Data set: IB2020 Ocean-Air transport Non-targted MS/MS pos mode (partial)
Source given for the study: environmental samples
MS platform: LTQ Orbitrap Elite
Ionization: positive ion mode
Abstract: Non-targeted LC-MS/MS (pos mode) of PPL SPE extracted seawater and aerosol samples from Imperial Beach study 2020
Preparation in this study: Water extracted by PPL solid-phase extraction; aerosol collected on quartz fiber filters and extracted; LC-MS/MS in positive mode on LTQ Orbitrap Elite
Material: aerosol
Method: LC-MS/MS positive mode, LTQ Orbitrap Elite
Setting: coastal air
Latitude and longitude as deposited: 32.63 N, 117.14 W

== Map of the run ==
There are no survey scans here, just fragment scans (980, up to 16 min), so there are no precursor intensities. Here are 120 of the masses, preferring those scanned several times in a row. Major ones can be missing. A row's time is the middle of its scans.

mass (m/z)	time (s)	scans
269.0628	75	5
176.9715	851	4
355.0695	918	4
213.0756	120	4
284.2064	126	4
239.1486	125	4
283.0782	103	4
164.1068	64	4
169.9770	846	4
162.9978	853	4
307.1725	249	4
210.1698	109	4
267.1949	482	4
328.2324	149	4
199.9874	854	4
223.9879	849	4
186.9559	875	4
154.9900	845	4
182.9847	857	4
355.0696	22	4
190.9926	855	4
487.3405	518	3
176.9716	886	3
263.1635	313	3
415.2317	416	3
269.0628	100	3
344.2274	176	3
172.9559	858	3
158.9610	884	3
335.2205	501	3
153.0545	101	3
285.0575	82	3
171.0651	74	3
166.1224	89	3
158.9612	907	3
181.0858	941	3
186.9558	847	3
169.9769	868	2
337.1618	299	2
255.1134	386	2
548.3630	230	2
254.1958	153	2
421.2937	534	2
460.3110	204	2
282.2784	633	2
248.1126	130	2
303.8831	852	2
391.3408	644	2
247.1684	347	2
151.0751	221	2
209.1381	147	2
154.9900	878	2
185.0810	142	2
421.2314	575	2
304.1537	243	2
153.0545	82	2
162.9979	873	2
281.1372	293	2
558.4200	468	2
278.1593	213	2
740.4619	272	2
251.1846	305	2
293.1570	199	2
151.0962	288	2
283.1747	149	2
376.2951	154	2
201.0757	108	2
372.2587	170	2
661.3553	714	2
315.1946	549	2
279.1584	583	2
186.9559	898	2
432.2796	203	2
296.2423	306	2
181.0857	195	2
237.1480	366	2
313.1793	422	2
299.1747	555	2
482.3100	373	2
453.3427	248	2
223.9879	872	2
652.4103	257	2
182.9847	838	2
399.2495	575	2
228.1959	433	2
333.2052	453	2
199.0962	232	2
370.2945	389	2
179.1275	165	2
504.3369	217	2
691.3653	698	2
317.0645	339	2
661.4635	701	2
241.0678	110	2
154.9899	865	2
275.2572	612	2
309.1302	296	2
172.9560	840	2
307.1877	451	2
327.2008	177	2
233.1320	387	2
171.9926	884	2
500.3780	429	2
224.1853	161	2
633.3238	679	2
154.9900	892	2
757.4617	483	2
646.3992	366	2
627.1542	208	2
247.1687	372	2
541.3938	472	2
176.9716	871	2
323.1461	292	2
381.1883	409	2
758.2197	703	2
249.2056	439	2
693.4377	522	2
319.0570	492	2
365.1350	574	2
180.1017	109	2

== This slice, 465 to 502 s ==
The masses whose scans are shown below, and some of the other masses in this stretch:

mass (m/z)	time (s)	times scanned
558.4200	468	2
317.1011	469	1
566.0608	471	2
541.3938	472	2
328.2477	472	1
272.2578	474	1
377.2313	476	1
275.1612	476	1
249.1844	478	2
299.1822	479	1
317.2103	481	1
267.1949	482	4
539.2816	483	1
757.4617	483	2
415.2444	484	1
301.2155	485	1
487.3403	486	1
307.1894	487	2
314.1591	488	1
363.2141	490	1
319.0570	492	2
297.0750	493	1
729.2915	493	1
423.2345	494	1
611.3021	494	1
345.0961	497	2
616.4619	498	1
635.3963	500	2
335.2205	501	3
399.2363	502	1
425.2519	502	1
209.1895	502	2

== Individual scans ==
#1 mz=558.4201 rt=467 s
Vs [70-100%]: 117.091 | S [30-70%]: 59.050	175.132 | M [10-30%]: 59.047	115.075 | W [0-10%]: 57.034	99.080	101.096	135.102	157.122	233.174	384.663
[M+NH4]+ of C27H56O10, probably PPG (9), CC(O)COC(C)COC(C)COC(C)COC(C)COC(C)COC(C)COC(C)COC(C)CO. Likely class: Organooxygen compounds.
Ranked candidates for C27H56O10 [M+NH4]+: PPG (9), CC(O)COC(C)COC(C)COC(C)COC(C)COC(C)COC(C)COC(C)COC(C)CO: 0.70; none of these: 0.30

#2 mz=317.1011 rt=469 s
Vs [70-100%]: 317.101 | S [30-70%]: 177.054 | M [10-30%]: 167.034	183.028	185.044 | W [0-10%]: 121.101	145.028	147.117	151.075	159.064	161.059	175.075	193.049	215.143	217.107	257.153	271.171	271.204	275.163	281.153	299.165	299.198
Likely formula C17H16O6 ([M+H]+, ion C17H17O6+).

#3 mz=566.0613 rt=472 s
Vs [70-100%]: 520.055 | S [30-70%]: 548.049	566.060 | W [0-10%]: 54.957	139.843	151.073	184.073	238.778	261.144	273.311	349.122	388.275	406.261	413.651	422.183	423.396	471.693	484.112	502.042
Precursor loses H2O to 548.049, CH2O2 to 520.055. No formula scored well. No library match.

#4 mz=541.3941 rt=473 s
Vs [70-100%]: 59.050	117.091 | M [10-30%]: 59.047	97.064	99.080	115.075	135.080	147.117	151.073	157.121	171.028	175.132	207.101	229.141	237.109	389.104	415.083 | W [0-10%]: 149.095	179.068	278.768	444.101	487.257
Elutes with scan 1, and the two masses fit one molecule, C27H56O10, as [M+NH4]+ there and [M+H]+ here. [M+H]+ of C27H56O10; a weak lead is PPG (9), CC(O)COC(C)COC(C)COC(C)COC(C)COC(C)COC(C)COC(C)COC(C)CO or something close to it.
Ranked candidates for C27H56O10 [M+H]+: PPG (9), CC(O)COC(C)COC(C)COC(C)COC(C)COC(C)COC(C)COC(C)COC(C)CO: 0.45; none of these: 0.55

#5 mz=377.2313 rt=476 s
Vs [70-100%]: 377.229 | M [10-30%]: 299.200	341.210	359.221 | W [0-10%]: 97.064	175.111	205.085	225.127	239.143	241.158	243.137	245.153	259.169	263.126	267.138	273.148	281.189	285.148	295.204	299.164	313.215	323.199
The ion is C22H33O5+.

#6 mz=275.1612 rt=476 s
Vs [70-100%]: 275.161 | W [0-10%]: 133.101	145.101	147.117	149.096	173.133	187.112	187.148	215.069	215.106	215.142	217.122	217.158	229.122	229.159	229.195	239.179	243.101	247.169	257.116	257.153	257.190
The ion is C15H24NaO3+. Another ion of the same compound would help confirm this.

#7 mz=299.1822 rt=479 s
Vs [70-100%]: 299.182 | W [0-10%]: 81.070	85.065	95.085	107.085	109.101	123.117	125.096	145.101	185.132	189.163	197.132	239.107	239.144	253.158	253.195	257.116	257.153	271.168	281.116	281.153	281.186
By mass alone: 123.117 C9H15+, 109.101 C8H13+, 107.085 C8H11+, 95.085 C7H11+, 85.065 C5H9O+. No formula scored well. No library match.

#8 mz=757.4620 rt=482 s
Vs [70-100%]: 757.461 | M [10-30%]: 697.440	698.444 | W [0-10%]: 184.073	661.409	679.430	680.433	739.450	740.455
Precursor loses H2O to 739.450, C2H4O2 to 697.440. No formula scored well. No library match.

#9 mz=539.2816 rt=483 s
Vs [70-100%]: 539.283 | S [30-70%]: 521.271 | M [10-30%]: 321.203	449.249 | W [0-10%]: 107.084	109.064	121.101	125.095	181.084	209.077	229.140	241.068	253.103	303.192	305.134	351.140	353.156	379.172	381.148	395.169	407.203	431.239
Likely formula C26H44O10 ([M+Na]+, ion C26H44NaO10+).

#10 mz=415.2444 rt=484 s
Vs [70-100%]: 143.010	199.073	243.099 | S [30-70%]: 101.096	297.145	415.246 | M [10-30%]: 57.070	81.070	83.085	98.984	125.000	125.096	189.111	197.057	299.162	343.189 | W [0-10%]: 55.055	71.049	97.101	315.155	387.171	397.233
C18H39O8P, [M+H]+: CCCCOCCOP(=O)(OCCOCCCC)OCCOCCC(C)O or an isomer (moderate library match).

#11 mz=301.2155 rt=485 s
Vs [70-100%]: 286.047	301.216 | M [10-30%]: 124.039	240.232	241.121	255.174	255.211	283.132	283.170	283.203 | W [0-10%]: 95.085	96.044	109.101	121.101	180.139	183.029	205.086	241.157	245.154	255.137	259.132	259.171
Precursor loses CH2O2 to 255.211, C2H6O to 255.174. Best ion formula, uncertain: C20H29O2+.

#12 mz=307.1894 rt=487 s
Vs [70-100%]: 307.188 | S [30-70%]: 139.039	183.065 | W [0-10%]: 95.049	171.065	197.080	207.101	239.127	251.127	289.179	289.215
Best ion formula, uncertain: C18H27O4+.

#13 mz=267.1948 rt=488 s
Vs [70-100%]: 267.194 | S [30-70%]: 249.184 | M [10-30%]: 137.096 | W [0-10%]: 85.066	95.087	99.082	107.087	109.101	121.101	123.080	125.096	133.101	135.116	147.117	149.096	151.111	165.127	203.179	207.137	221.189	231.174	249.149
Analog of FA 18:2;O; mass difference -30.0470, -C2H6. That gives C16H26O3 ([M+H]+). The formula is firmer than the structure.

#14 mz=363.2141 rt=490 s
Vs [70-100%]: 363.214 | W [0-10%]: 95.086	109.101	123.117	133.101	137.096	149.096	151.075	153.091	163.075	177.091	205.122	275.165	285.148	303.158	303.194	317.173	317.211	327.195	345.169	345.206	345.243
Precursor loses C2H4O2 to 303.194. Likely formula C19H32O5 ([M+Na]+, ion C19H32NaO5+). This scan alone may not settle the call.

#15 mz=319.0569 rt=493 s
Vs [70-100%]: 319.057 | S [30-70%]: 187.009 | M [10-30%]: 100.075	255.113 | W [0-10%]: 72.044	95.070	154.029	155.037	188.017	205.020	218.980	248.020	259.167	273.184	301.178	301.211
Likely formula C10H20N2O2S3 ([M+Na]+, ion C10H20N2NaO2S3+).
Ranked candidates for C10H20N2O2S3 [M+Na]+: CCN(CC)C(=O)SSSC(=O)N(CC)CC (in silico): 0.20; none of these: 0.80

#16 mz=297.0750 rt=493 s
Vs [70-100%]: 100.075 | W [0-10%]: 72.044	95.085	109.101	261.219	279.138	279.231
Elutes with scan 15, and the two masses fit one molecule, C10H20N2O2S3, as [M+Na]+ there and [M+H]+ here. So this ion is probably C10H21N2O2S3+.

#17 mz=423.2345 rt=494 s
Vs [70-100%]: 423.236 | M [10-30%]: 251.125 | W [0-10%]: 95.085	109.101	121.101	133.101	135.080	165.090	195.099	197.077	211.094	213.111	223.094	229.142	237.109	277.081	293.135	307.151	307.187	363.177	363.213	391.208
Precursor loses CH4O to 391.208, C2H4O2 to 363.213. Likely formula C21H36O7 ([M+Na]+, ion C21H36NaO7+).
Ranked candidates for C21H36O7 [M+Na]+: CCC1OC2C(CC1OC)OC1C(C)C(C)C3(CC(O)CO3)OC1C(O)C2C: 0.05; CCC1OC(=O)C(C)C(O)C(C)C2OC3(OC1(C)C(O)C3C)C(C)CC2(C)O: 0.05; CCC1OC(=O)C(C)C(O)C(C)C(O)C2(C)CC(C)C3(O2)OC1(C)C(O)C3C: 0.04; none of these: 0.86

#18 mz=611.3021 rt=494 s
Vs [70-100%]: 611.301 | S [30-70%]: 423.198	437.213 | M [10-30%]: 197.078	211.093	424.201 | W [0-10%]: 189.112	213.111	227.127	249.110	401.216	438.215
Best ion formula, uncertain: C29H48NaO12+.

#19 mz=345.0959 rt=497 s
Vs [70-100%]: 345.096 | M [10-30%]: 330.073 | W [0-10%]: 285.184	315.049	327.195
[M+H]+ of C18H16O7; a weak lead is Pachypodol, COc1cc(O)c2c(=O)c(OC)c(-c3ccc(O)c(OC)c3)oc2c1 or something close to it. Likely class: Flavonoids.

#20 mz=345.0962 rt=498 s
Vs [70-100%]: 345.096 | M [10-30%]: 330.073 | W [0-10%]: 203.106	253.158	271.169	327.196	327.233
Likely formula C18H16O7 ([M+H]+, ion C18H17O7+). Likely class: Flavonoids.
Ranked candidates for C18H16O7 [M+H]+: Eupatilin, COc1ccc(-c2cc(=O)c3c(O)c(OC)c(O)cc3o2)cc1OC: 0.13; Ayanin, COc1cc(O)c2c(=O)c(OC)c(-c3ccc(OC)c(O)c3)oc2c1: 0.07; Cirsilineol, COc1cc(-c2cc(=O)c3c(O)c(OC)c(OC)cc3o2)ccc1O: 0.07; Pachypodol, COc1cc(O)c2c(=O)c(OC)c(-c3ccc(O)c(OC)c3)oc2c1: 0.05; santin, COc1ccc(-c2oc3cc(O)c(OC)c(O)c3c(=O)c2OC)cc1: 0.03; none of these: 0.65

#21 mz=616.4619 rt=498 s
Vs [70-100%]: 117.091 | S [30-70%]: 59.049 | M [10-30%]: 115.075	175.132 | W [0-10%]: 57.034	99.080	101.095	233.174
[M+NH4]+ of C30H62O11, probably PPG (10), CC(O)COC(C)COC(C)COC(C)COC(C)COC(C)COC(C)COC(C)COC(C)COC(C)CO. Likely class: Organooxygen compounds.
Ranked candidates for C30H62O11 [M+NH4]+: PPG (10), CC(O)COC(C)COC(C)COC(C)COC(C)COC(C)COC(C)COC(C)COC(C)COC(C)CO: 0.80; CC(O)COC(C)COC(C)COC(C)COC(C)COCC(C)OCC(C)OCC(C)OCC(C)OCC(C)O: 0.06; none of these: 0.14

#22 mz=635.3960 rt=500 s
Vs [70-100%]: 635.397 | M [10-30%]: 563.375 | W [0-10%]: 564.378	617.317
Likely formula C30H60O12 ([M+Na]+, ion C30H60NaO12+). Another ion of the same compound would help confirm this.

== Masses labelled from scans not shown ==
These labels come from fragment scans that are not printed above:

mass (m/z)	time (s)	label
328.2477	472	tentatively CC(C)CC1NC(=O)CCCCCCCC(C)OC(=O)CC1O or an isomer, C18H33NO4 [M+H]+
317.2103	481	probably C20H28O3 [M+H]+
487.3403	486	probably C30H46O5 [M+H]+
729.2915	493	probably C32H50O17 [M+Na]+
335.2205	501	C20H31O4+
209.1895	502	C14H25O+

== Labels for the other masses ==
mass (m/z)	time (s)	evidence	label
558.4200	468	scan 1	likely PPG (9), C27H56O10 [M+NH4]+, usually a lab contaminant
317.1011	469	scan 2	probably C17H16O6 [M+H]+
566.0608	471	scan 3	unknown
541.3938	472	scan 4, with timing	probably [M+H]+ of the molecule that gives 558.4200 (likely PPG (9)), usually a lab contaminant
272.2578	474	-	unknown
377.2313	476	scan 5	C22H33O5+
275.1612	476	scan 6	probably C15H24NaO3+
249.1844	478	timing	probably [M+H-H2O]+ of the molecule that gives 267.1949 (C16H26O3)
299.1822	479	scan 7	unknown
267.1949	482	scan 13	probably C16H26O3 [M+H]+
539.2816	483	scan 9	probably C26H44O10 [M+Na]+
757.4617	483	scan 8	unknown
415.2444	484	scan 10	tentatively CCCCOCCOP(=O)(OCCOCCCC)OCCOCCC(C)O or an isomer, C18H39O8P [M+H]+, usually a lab contaminant
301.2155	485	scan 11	tentatively C20H29O2+
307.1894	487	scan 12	tentatively C18H27O4+
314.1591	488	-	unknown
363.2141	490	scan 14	probably C19H32O5 [M+Na]+
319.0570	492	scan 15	probably C10H20N2O2S3 [M+Na]+
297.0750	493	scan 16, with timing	probably [M+H]+ of the molecule that gives 319.0570 (C10H20N2O2S3)
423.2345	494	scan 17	probably C21H36O7 [M+Na]+
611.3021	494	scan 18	tentatively C29H48NaO12+
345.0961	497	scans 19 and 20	tentatively Pachypodol or an isomer, C18H16O7 [M+H]+
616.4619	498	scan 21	likely PPG (10), C30H62O11 [M+NH4]+, usually a lab contaminant
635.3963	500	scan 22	probably C30H60O12 [M+Na]+
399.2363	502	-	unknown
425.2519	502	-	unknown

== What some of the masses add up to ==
- At 468 s, 2 masses probably come from one molecule, likely PPG (9) (C27H56O10), usually a lab contaminant: 558.4200 [M+NH4]+ and 541.3938 [M+H]+.
- At 482 s, 2 masses probably come from one molecule, C16H26O3: 267.1949 [M+H]+ and 249.1844 [M+H-H2O]+.
- At 492 s, 2 masses probably come from one molecule, C10H20N2O2S3: 319.0570 [M+Na]+ and 297.0750 [M+H]+.